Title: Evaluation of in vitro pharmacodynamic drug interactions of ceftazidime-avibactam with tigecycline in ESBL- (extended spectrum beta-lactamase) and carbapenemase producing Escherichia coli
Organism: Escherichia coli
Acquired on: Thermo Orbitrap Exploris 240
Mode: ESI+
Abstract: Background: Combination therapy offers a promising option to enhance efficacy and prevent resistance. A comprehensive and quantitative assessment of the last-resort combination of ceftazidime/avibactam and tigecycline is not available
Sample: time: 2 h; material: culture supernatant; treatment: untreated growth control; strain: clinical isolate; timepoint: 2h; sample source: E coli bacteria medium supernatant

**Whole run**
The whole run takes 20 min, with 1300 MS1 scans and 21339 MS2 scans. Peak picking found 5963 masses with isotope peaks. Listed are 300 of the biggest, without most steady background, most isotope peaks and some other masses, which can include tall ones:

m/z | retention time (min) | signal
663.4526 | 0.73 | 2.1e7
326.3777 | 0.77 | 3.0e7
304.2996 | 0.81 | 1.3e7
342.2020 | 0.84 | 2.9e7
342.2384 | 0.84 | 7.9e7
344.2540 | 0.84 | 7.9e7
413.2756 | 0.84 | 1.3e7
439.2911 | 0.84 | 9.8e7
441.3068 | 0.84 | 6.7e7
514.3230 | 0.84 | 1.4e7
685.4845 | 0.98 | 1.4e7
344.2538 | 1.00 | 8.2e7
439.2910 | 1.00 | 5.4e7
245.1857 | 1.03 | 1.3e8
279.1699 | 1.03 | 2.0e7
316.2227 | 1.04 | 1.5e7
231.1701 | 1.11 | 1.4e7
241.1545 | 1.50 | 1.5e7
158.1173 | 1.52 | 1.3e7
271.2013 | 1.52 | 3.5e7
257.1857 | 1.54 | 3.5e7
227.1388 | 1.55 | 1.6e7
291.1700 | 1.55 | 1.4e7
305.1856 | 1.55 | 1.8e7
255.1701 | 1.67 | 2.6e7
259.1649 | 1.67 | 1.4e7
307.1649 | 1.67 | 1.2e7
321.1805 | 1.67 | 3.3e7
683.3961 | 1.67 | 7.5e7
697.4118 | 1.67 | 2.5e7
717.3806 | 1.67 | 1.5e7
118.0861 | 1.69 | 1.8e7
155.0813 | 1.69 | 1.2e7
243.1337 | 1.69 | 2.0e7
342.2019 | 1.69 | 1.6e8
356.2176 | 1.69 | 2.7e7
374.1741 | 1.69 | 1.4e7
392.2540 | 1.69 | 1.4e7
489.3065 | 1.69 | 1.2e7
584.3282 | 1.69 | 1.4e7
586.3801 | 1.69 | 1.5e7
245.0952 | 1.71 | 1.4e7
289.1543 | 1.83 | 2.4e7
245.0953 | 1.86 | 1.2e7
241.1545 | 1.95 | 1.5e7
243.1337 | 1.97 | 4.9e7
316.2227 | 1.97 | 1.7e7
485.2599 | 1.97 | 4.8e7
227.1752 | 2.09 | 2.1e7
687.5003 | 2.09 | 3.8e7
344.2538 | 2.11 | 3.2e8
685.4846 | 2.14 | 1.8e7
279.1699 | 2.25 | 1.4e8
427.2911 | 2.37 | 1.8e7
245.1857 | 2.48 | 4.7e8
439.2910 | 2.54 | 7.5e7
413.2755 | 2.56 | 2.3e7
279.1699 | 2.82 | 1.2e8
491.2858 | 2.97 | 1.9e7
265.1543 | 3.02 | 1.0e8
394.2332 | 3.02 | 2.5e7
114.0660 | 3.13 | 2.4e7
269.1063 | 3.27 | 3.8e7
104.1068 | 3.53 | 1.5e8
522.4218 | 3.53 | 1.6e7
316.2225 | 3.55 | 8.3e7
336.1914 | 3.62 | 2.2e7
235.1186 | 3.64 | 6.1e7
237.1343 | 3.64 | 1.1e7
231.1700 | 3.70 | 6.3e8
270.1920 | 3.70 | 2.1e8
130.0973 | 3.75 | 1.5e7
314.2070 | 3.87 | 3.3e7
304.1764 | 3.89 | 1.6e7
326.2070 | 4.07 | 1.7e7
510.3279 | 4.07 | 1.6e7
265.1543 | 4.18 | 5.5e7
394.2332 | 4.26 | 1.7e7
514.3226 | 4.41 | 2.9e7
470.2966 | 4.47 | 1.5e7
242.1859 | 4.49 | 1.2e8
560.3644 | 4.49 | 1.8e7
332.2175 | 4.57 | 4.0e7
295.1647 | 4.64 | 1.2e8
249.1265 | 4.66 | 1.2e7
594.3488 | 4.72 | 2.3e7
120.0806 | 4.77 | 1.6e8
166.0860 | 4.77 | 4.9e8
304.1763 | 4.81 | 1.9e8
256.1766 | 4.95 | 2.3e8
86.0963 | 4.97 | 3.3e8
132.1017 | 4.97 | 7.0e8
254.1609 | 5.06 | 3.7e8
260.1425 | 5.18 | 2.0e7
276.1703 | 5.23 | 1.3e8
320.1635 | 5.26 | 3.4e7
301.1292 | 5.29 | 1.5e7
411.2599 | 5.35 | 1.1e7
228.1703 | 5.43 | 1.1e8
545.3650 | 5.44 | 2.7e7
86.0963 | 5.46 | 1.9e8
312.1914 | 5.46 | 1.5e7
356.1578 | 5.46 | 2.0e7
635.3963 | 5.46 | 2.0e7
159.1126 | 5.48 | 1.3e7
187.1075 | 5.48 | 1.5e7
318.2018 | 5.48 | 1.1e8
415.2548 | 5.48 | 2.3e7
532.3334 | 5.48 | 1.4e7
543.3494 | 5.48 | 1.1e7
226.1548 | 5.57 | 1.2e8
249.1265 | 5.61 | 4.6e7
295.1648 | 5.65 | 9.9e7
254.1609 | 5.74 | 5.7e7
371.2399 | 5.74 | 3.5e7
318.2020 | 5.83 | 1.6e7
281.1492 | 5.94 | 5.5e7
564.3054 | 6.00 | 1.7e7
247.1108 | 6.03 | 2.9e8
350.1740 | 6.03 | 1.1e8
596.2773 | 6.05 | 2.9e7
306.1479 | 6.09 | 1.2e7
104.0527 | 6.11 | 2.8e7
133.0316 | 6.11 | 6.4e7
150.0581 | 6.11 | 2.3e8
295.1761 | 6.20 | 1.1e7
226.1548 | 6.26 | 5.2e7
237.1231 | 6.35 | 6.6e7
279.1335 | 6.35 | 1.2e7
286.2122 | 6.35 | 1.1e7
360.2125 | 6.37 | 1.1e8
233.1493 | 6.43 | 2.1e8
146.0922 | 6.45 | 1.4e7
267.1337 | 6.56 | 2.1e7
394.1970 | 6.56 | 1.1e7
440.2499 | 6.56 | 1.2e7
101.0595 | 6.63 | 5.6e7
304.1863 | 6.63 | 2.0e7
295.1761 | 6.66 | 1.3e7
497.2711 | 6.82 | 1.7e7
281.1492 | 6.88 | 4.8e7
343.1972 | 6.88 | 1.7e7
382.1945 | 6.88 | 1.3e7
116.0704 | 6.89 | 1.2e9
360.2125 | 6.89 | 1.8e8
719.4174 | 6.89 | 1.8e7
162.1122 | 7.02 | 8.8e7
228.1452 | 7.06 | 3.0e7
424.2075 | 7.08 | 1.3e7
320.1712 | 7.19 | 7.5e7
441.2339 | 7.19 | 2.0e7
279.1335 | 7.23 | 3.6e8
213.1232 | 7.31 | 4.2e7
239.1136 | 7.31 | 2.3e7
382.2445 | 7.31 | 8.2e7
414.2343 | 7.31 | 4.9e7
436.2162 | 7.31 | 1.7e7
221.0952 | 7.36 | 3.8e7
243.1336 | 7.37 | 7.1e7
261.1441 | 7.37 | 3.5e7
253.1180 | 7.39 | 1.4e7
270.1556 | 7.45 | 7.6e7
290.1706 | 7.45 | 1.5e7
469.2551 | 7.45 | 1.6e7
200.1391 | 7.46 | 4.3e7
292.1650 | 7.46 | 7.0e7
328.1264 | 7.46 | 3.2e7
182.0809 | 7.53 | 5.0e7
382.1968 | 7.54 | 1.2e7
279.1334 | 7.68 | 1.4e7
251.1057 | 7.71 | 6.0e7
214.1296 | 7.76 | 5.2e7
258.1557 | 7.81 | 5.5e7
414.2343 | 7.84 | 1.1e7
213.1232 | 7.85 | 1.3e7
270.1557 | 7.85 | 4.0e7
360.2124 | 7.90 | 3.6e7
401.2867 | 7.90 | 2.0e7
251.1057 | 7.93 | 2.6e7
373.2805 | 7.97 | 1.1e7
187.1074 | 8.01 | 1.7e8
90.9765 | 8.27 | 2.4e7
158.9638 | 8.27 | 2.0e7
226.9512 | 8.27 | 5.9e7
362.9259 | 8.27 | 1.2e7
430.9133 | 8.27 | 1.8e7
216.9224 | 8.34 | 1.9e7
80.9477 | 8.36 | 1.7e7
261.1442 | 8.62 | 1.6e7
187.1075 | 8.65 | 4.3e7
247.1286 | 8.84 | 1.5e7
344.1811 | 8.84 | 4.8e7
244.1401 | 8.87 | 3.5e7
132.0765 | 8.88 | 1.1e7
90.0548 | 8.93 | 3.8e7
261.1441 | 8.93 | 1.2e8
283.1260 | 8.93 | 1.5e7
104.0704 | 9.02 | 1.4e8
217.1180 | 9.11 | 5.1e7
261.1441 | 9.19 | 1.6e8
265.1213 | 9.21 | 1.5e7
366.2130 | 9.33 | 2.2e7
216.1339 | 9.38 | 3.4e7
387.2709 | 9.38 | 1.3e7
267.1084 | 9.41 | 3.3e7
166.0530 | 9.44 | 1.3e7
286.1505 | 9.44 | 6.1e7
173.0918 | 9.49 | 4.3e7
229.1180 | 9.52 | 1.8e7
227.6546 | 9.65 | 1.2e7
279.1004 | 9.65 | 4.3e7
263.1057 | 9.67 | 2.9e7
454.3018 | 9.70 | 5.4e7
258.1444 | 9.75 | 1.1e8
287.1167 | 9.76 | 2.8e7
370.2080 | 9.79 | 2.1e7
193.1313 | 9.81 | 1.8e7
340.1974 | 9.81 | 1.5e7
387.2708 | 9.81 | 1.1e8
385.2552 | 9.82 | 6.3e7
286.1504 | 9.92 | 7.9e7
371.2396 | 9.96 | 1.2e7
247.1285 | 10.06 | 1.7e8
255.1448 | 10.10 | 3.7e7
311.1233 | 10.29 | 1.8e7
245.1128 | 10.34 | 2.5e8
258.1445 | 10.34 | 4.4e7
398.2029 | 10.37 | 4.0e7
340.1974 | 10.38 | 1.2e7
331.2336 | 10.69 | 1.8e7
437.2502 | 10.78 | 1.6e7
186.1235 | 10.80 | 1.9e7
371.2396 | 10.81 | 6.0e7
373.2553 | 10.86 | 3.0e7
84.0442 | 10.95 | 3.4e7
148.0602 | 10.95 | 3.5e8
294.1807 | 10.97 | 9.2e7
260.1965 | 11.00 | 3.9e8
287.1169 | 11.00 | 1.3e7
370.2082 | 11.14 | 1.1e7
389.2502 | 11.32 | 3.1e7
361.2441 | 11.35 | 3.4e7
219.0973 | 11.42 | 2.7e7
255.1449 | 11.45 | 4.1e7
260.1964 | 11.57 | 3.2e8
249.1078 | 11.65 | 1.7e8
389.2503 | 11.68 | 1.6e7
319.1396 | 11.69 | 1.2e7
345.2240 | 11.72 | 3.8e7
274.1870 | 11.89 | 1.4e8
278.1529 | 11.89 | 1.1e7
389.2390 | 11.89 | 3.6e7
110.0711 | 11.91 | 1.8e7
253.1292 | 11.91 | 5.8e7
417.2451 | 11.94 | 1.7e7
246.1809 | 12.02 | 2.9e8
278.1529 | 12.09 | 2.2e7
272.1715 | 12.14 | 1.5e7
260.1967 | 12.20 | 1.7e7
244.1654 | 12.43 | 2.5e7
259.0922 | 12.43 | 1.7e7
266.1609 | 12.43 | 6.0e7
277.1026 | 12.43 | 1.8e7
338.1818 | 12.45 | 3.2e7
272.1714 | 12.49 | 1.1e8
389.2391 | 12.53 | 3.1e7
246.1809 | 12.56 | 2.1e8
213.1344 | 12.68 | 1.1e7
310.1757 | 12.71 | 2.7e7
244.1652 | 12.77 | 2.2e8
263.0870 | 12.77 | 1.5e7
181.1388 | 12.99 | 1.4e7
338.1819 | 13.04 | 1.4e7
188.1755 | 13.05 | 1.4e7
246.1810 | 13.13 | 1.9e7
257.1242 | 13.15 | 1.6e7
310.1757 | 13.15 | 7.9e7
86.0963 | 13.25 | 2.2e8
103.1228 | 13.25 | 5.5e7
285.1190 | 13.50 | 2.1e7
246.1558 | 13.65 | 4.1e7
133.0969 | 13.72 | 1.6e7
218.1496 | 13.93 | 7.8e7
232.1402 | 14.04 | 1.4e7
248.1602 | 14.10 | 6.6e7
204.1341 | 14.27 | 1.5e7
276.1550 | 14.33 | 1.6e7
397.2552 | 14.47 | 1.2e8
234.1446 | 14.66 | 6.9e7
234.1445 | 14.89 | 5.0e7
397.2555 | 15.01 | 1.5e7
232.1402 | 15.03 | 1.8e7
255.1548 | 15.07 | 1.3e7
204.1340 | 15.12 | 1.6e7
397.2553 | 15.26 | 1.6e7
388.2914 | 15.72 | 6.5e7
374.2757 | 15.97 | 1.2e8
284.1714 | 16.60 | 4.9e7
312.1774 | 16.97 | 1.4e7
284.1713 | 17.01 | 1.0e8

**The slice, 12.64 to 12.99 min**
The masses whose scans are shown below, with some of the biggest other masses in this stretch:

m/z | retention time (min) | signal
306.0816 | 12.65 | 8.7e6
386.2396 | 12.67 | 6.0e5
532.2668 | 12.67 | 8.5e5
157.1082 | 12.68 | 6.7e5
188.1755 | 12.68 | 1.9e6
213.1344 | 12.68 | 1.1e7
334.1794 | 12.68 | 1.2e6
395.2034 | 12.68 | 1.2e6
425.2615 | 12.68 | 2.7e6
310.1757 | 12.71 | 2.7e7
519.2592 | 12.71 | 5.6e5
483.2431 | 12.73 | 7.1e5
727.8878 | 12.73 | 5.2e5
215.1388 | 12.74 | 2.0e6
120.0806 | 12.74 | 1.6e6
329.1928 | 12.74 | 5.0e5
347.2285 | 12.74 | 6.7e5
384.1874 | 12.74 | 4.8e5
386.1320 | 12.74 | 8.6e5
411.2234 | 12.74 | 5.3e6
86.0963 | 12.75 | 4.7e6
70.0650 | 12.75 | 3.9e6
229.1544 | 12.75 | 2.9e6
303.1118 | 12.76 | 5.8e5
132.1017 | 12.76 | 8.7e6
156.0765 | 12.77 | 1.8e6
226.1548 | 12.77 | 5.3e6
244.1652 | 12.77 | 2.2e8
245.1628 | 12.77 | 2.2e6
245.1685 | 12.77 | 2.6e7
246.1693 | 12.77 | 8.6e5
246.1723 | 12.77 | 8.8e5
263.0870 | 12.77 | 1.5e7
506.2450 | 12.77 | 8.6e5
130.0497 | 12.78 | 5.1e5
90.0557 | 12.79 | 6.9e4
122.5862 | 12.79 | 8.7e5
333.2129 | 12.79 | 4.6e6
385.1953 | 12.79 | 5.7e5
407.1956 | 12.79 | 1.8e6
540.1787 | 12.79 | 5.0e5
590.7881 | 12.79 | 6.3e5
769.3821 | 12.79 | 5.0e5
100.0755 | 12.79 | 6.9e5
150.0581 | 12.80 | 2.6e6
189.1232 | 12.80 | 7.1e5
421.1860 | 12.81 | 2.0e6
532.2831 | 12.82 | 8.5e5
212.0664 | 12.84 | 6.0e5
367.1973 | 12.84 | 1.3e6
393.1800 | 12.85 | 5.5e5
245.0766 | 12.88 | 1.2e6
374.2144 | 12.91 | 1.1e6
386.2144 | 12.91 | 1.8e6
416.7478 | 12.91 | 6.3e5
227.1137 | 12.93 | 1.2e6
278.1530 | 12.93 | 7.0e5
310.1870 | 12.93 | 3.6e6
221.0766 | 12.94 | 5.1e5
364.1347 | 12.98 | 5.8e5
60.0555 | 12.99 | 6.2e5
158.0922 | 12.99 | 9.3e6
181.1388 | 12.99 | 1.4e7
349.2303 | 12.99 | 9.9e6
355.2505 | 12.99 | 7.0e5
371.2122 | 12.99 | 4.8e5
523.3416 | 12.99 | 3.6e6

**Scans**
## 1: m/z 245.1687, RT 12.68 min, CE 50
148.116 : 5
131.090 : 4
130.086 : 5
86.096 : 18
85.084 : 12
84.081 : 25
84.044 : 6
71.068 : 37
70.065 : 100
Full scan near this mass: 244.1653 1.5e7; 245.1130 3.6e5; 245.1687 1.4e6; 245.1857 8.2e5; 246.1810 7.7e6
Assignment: C11H22N3O3+; most likely C11H21N3O3 as [M+H]+. No structure assigned. Estimated probability 0.84. Likely class: Carboxylic acids and derivatives. The selected precursor is its M+1 isotope peak. The spectrum may be mixed.

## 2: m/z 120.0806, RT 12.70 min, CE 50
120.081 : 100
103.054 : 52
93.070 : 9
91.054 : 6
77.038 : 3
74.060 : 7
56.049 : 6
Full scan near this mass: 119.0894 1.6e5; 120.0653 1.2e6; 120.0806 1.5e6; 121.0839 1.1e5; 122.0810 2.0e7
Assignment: Composition C8H10N+; not identified further. Possibly formed in the source. Estimated probability 1.00.
Peak assignments:
m/z 56.049 C3H6N+ loss of C5H4
m/z 77.038 C6H5+ loss of C2H5N
m/z 91.054 C7H7+ loss of CH3N
m/z 93.070 C7H9+ loss of HCN
m/z 103.054 C8H7+ loss of NH3
m/z 120.081 precursor

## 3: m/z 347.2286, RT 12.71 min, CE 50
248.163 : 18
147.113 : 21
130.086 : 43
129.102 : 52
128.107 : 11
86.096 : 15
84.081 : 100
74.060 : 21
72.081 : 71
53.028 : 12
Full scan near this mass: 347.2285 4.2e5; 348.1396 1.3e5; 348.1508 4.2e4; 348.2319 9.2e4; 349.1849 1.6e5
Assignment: C15H31N4O5+; most likely C15H30N4O5 as [M+H]+. No structure assigned. Estimated probability 0.96.
Candidates for C15H30N4O5 [M+H]+, with the chance of each:
threonylvalyllysine, CC(C)C(NC(=O)C(N)C(C)O)C(=O)NC(CCCCN)C(=O)O: 0.49
something else: 0.51
Peak assignments:
m/z 72.081 C4H10N+
m/z 74.060 C3H8NO+
m/z 84.081 C5H10N+
m/z 86.096 C5H12N+
m/z 128.107 C7H14NO+
m/z 129.102 C6H13N2O+
m/z 130.086 C6H12NO2+
m/z 147.113 C6H15N2O2+
m/z 248.163 C13H20N4O+•

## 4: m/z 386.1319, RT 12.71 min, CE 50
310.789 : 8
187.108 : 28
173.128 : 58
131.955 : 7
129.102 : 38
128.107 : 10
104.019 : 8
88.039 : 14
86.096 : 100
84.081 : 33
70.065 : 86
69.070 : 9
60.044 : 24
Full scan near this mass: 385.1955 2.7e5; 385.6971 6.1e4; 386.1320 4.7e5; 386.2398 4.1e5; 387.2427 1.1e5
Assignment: C12H25N3O9P+; most likely C12H24N3O9P as [M+H]+. No structure assigned. Estimated probability 0.76.
Candidates for C12H24N3O9P [M+H]+, with the chance of each:
CC(C)CC(NC(=O)C(N)CO)C(=O)NC(COP(=O)(O)O)C(=O)O (in silico): 0.07
CCC(C)C(NC(=O)C(N)CO)C(=O)NC(COP(=O)(O)O)C(=O)O (in silico): 0.04
something else: 0.89
Peak assignments:
m/z 60.044 C2H6NO+
m/z 69.070 C5H9+
m/z 70.065 C4H8N+
m/z 84.081 C5H10N+
m/z 86.096 C5H12N+
m/z 88.039 C3H6NO2+
m/z 128.107 C7H14NO+
m/z 129.102 C6H13N2O+
m/z 173.128 C8H17N2O2+
m/z 187.108 C8H15N2O3+ loss of C4H10NO6P

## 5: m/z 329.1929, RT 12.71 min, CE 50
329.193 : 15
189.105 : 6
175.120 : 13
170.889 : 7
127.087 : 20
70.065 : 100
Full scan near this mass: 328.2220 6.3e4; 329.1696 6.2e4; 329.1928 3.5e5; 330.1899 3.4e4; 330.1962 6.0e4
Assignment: [M+H]+ of C13H24N6O4; a weak lead is H-Gly-Pro-Arg-OH, NCC(=O)N1CCCC1C(=O)NC(CCCN=C(N)N)C(=O)O or something close to it. Estimated probability 0.67.
Peak assignments:
m/z 70.065 C4H8N+
m/z 127.087 C6H11N2O+
m/z 329.193 precursor

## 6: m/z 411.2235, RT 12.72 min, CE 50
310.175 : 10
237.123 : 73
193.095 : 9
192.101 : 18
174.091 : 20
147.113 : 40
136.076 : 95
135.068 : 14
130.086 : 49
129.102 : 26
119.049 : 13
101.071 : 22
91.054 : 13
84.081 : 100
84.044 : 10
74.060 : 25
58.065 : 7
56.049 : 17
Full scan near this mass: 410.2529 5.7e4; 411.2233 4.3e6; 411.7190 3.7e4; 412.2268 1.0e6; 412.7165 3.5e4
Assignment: Likely Thr-Tyr-Lys, CC(O)C(N)C(=O)NC(Cc1ccc(O)cc1)C(=O)NC(CCCCN)C(=O)O or a close isomer (C19H30N4O6, [M+H]+). Estimated probability 0.74.
Peak assignments:
m/z 56.049 C3H6N+
m/z 58.065 C3H8N+
m/z 74.060 C3H8NO+
m/z 84.044 C4H6NO+
m/z 84.081 C5H10N+
m/z 91.054 C7H7+
m/z 101.071 C4H9N2O+
m/z 119.049 C8H7O+
m/z 129.102 C6H13N2O+
m/z 130.086 C6H12NO2+
m/z 135.068 C8H9NO+•
m/z 136.076 C8H10NO+
m/z 147.113 C6H15N2O2+
m/z 174.091 C11H12NO+
m/z 192.101 C11H14NO2+
m/z 237.123 C12H17N2O3+ loss of C7H14N2O3
m/z 310.175 C15H24N3O4+ loss of C4H7NO2

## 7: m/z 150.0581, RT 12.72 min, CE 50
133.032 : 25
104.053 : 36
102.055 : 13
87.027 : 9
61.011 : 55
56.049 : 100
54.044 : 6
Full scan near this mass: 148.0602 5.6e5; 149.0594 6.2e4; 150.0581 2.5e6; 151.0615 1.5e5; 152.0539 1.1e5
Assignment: C5H11NO2S, seen as [M+H]+. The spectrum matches Methionine, CSCCC(N)C(=O)O (MSI level 2).
Peak assignments:
m/z 56.049 C3H6N+ loss of C2H6O2S
m/z 61.011 C2H5S+ loss of C3H7NO2
m/z 102.055 C4H8NO2+ loss of CH4S
m/z 104.053 C4H10NS+ loss of CH2O2
m/z 133.032 C5H9O2S+ loss of NH3

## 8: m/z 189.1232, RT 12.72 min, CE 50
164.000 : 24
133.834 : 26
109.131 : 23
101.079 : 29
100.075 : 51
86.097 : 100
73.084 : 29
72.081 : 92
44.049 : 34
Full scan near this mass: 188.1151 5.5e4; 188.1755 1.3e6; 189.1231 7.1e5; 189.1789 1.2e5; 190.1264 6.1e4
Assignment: Composition C8H17N2O3+; not identified further. Possibly formed in the source. Estimated probability 1.00.
Peak assignments:
m/z 44.049 C2H6N+ loss of C6H11NO3
m/z 72.081 C4H10N+ loss of C4H7NO3
m/z 86.097 C5H12N+ loss of C3H5NO3
m/z 100.075 C5H10NO+ loss of C3H7NO2

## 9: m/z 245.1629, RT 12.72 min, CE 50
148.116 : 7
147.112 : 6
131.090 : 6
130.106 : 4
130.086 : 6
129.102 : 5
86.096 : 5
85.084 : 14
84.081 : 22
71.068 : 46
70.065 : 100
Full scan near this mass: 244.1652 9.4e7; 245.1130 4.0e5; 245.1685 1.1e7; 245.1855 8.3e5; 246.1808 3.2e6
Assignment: Low-mass fragments fit 130.086 C6H12NO2+, 84.081 C5H10N+, 70.065 C4H8N+. The spectrum may be mixed.

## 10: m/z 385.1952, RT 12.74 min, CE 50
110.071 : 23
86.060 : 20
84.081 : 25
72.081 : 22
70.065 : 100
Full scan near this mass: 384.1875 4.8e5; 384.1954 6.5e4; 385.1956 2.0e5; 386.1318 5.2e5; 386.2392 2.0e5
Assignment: Low-mass fragments fit 110.071 C5H8N3+, 86.060 C4H8NO+, 84.081 C5H10N+, 72.081 C4H10N+, 70.065 C4H8N+.

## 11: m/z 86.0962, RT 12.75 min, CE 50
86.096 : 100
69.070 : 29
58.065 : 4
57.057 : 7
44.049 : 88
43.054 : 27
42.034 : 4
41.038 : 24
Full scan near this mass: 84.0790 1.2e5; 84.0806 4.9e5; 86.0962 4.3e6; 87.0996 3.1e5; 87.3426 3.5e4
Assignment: Composition C5H12N+; not identified further. Possibly formed in the source. Estimated probability 1.00.
Peak assignments:
m/z 41.038 C3H5+ loss of C2H7N
m/z 42.034 C2H4N+ loss of C3H8
m/z 43.054 C3H7+ loss of C2H5N
m/z 44.049 C2H6N+ loss of C3H6
m/z 58.065 C3H8N+ loss of C2H4
m/z 69.070 C5H9+ loss of NH3
m/z 86.096 precursor

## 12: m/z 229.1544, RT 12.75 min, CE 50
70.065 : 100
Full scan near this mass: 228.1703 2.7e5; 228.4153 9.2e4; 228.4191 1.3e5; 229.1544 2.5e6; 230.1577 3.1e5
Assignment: Composition C11H21N2O3+; not identified further. Estimated probability 0.95.
Candidates for C11H20N2O3 [M+H]+, with the chance of each:
Pro-ile, CCC(C)C(NC(=O)C1CCCN1)C(=O)O: 0.12
something else: 0.88
Peak assignments:
m/z 70.065 C4H8N+ loss of C7H13NO3

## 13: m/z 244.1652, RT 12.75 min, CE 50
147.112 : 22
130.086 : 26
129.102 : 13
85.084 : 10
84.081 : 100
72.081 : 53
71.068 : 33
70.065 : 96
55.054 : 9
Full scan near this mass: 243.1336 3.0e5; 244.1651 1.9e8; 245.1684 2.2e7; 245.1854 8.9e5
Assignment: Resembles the [M+H]+ spectrum of Lysyl-Isoleucine (CCC(C)C(NC(=O)C(N)CCCCN)C(=O)O, m/z 260.1969); the precursor differs by -CH4. Ion C11H22N3O3+, neutral C11H21N3O3. The formula is firmer than the structure.
Peak assignments:
m/z 70.065 C4H8N+ loss of C7H14N2O3
m/z 72.081 C4H10N+ loss of C7H12N2O3
m/z 84.081 C5H10N+ loss of C6H12N2O3
m/z 129.102 C6H13N2O+ loss of C5H9NO2
m/z 130.086 C6H12NO2+ loss of C5H10N2O
m/z 147.112 C6H15N2O2+ loss of C5H7NO

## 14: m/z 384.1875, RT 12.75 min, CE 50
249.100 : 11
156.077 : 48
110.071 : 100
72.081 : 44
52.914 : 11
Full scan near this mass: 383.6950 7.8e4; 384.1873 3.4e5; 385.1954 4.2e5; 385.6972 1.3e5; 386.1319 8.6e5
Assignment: C16H26N5O6+; most likely C16H25N5O6 as [M+H]+. No structure assigned. Estimated probability 0.99.
Candidates for C16H25N5O6 [M+H]+, with the chance of each:
CC(C)C(N)C(=O)NC(CCC(=O)O)C(=O)NC(Cc1cnc[nH]1)C(=O)O: 0.13
something else: 0.87
Peak assignments:
m/z 72.081 C4H10N+
m/z 110.071 C5H8N3+
m/z 156.077 C6H10N3O2+

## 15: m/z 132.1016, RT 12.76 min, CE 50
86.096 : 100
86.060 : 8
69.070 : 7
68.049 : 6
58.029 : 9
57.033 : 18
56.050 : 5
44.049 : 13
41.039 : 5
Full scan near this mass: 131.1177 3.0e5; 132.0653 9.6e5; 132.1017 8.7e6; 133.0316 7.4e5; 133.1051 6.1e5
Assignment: Level 3: C6H13NO2 | [M+H]+ | Leucine or isomer | CC(C)CC(N)C(=O)O The spectrum does not separate it from Norleucine (CCCCC(N)C(=O)O).
Peak assignments:
m/z 41.039 C3H5+ loss of C3H9NO2
m/z 44.049 C2H6N+ loss of C4H8O2
m/z 69.070 C5H9+ loss of CH5NO2
m/z 86.096 C5H12N+ loss of CH2O2

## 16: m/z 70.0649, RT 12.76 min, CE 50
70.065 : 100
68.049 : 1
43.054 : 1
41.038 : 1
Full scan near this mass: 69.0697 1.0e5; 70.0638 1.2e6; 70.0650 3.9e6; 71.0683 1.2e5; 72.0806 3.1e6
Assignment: Composition C4H8N+; not identified further. Estimated probability 0.99.
Peak assignments:
m/z 41.038 C3H5+ loss of CH3N
m/z 43.054 C3H7+ loss of HCN
m/z 70.065 precursor

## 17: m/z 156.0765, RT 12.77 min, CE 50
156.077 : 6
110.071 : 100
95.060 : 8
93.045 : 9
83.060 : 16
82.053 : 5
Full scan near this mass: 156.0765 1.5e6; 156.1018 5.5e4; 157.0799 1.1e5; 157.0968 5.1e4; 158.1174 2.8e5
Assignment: histidine, C6H9N3O2, [M+H]+, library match (level 2). SMILES NC(Cc1cnc[nH]1)C(=O)O.
Peak assignments:
m/z 83.060 C4H7N2+ loss of C2H3NO2
m/z 93.045 C5H5N2+ loss of CH5NO2
m/z 95.060 C5H7N2+ loss of CH3NO2
m/z 110.071 C5H8N3+ histidine immonium
m/z 156.077 precursor

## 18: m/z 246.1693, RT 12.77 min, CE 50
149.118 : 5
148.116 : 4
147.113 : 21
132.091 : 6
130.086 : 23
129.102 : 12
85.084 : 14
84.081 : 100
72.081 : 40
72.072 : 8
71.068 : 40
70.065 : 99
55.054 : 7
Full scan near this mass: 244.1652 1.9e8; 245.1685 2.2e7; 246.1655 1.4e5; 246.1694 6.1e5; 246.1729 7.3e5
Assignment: Ion formula probably C12H24NO4+. Estimated probability 0.53. The spectrum may be mixed.
Peak assignments:
m/z 55.054 C4H7+ loss of C8H17NO4
m/z 70.065 C4H8N+ loss of C8H16O4
m/z 72.081 C4H10N+ loss of C8H14O4
m/z 84.081 C5H10N+ loss of C7H14O4
m/z 130.086 C6H12NO2+ loss of C6H12O2

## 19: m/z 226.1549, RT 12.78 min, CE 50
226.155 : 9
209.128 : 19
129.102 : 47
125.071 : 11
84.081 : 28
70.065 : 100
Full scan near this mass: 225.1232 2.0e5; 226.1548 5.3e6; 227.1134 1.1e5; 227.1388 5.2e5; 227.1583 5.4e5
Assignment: Composition C11H20N3O2+; not identified further. Estimated probability 1.00. Likely class: Carboxylic acids and derivatives.
Peak assignments:
m/z 70.065 C4H8N+ loss of C7H12N2O2
m/z 84.081 C5H10N+ loss of C6H10N2O2
m/z 125.071 C6H9N2O+ loss of C5H11NO
m/z 129.102 C6H13N2O+ loss of C5H7NO
m/z 209.128 C11H17N2O2+ loss of NH3
m/z 226.155 precursor

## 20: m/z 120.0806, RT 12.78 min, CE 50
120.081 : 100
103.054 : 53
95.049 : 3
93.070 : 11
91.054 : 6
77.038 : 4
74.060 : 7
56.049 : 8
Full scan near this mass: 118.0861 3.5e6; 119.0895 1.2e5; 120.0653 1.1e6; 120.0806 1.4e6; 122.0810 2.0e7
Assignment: Composition C8H10N+; not identified further. Possibly formed in the source. Estimated probability 1.00.
Peak assignments:
m/z 56.049 C3H6N+ loss of C5H4
m/z 77.038 C6H5+ loss of C2H5N
m/z 91.054 C7H7+ loss of CH3N
m/z 93.070 C7H9+ loss of HCN
m/z 103.054 C8H7+ loss of NH3
m/z 120.081 precursor

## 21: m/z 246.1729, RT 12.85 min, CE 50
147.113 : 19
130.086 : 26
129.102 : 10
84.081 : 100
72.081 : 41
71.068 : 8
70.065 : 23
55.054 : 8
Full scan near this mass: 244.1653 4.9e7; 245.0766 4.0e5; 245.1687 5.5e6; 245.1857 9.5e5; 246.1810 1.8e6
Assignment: Low-mass fragments fit 84.081 C5H10N+, 72.081 C4H10N+, 70.065 C4H8N+, 55.054 C4H7+. The spectrum may be mixed.

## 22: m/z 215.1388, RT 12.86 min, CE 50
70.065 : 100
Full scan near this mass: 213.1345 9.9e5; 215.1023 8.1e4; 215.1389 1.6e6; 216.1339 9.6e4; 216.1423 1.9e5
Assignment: Likely H-Pro-Val-OH, CC(C)C(NC(=O)C1CCCN1)C(=O)O or a close isomer (C10H18N2O3, [M+H]+). Estimated probability 0.78.
Peak assignments:
m/z 70.065 C4H8N+ loss of C6H11NO3

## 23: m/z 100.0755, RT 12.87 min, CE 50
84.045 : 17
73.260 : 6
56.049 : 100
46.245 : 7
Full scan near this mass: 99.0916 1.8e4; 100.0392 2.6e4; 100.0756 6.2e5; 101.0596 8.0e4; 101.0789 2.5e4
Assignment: Composition C5H10NO+; not identified further. Estimated probability 0.93.
Peak assignments:
m/z 56.049 C3H6N+ loss of C2H4O
m/z 84.045 C4H6NO+ loss of CH4

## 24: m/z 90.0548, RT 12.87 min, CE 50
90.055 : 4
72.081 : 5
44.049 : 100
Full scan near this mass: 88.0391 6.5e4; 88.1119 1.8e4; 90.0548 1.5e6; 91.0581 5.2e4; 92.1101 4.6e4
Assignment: Tentatively Alanine, CC(N)C(=O)O (C3H7NO2, [M+H]+). Estimated probability 0.51.
Candidates for C3H7NO2 [M+H]+, with the chance of each:
Alanine, CC(N)C(=O)O: 0.51
Sarcosine, CNCC(=O)O: 0.13
something else: 0.36
Peak assignments:
m/z 44.049 C2H6N+ loss of CH2O2
m/z 90.055 precursor

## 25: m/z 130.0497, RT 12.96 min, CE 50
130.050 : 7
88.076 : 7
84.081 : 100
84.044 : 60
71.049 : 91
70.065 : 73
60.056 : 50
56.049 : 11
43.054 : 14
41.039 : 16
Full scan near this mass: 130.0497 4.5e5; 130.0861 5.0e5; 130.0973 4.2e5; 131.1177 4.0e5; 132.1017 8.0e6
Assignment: Composition C5H8NO3+; not identified further. Possibly formed in the source. Estimated probability 1.00. The spectrum may be mixed.
Peak assignments:
m/z 41.039 C3H5+ loss of C2H3NO3
m/z 43.054 C3H7+ loss of C2HNO3
m/z 56.049 C3H6N+ loss of C2H2O3
m/z 71.049 C4H7O+ loss of CHNO2
m/z 84.044 C4H6NO+ loss of CH2O2
m/z 130.050 precursor

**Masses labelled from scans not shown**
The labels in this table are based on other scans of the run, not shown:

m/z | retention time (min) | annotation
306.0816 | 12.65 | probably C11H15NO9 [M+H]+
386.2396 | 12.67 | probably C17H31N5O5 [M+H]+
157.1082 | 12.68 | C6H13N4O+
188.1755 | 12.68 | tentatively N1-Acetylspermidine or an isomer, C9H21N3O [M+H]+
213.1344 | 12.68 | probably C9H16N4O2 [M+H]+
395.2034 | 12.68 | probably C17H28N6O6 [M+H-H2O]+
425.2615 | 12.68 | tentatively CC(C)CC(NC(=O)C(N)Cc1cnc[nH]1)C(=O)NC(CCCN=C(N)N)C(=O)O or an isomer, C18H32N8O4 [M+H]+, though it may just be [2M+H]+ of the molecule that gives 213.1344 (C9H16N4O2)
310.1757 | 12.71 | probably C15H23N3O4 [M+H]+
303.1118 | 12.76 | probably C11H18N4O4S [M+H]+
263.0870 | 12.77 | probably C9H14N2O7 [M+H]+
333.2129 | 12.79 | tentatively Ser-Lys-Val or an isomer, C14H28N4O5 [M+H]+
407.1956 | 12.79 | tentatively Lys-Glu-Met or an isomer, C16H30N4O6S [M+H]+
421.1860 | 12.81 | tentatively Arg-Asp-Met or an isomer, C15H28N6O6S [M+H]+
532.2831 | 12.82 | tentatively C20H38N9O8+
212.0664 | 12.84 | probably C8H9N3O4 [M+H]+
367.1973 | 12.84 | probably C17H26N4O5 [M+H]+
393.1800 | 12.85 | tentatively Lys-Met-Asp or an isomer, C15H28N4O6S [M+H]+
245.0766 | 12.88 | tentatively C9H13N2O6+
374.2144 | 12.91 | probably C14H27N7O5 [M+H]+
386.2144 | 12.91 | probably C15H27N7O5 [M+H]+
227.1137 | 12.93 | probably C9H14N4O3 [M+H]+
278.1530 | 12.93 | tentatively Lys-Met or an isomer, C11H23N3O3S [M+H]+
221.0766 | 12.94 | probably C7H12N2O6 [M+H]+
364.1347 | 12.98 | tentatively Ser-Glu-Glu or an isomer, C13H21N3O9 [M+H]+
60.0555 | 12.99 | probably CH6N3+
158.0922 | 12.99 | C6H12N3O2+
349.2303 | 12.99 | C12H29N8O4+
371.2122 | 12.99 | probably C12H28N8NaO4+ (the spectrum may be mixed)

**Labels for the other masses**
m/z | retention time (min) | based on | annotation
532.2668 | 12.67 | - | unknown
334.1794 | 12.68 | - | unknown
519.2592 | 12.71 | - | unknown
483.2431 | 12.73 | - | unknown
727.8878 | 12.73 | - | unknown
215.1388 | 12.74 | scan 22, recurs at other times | likely H-Pro-Val-OH or an isomer, C10H18N2O3 [M+H]+ (perhaps background, or a peak's tail)
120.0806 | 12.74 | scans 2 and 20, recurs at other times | C8H10N+ (perhaps background, or a peak's tail)
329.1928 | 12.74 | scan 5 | tentatively H-Gly-Pro-Arg-OH or an isomer, C13H24N6O4 [M+H]+
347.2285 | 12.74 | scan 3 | probably C15H30N4O5 [M+H]+
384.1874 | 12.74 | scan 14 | probably C16H25N5O6 [M+H]+
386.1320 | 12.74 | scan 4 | probably C12H24N3O9P [M+H]+
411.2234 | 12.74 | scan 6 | likely Thr-Tyr-Lys or an isomer, C19H30N4O6 [M+H]+
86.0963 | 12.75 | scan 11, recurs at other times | C5H12N+ (perhaps background, or a peak's tail)
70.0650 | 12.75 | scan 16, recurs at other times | C4H8N+ (perhaps background, or a peak's tail)
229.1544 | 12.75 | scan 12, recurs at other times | C11H21N2O3+ (perhaps background, or a peak's tail)
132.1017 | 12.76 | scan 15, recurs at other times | tentatively Leucine or an isomer, C6H13NO2 [M+H]+ (perhaps background, or a peak's tail)
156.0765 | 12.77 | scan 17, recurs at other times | putatively histidine, C6H9N3O2 [M+H]+ (perhaps background, or a peak's tail)
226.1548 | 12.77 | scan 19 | C11H20N3O2+
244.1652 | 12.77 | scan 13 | probably C11H21N3O3 [M+H]+
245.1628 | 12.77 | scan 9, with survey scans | probably an isotope peak of 244.1652
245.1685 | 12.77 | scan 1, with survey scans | probably an isotope peak of 244.1652
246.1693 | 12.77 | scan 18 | tentatively C12H24NO4+ (the spectrum may be mixed)
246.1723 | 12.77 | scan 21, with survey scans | probably an isotope peak of 244.1652
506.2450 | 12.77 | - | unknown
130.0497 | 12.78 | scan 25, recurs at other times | C5H8NO3+ (the spectrum may be mixed) (perhaps background, or a peak's tail)
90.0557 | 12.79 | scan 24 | tentatively Alanine, C3H7NO2 [M+H]+
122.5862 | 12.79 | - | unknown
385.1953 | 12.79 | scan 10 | unknown
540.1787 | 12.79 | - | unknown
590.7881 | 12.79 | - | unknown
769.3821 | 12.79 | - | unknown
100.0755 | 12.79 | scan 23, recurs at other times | C5H10NO+ (perhaps background, or a peak's tail)
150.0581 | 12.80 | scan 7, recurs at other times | putatively Methionine, C5H11NO2S [M+H]+ (perhaps background, or a peak's tail)
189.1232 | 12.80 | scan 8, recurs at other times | C8H17N2O3+ (perhaps background, or a peak's tail)
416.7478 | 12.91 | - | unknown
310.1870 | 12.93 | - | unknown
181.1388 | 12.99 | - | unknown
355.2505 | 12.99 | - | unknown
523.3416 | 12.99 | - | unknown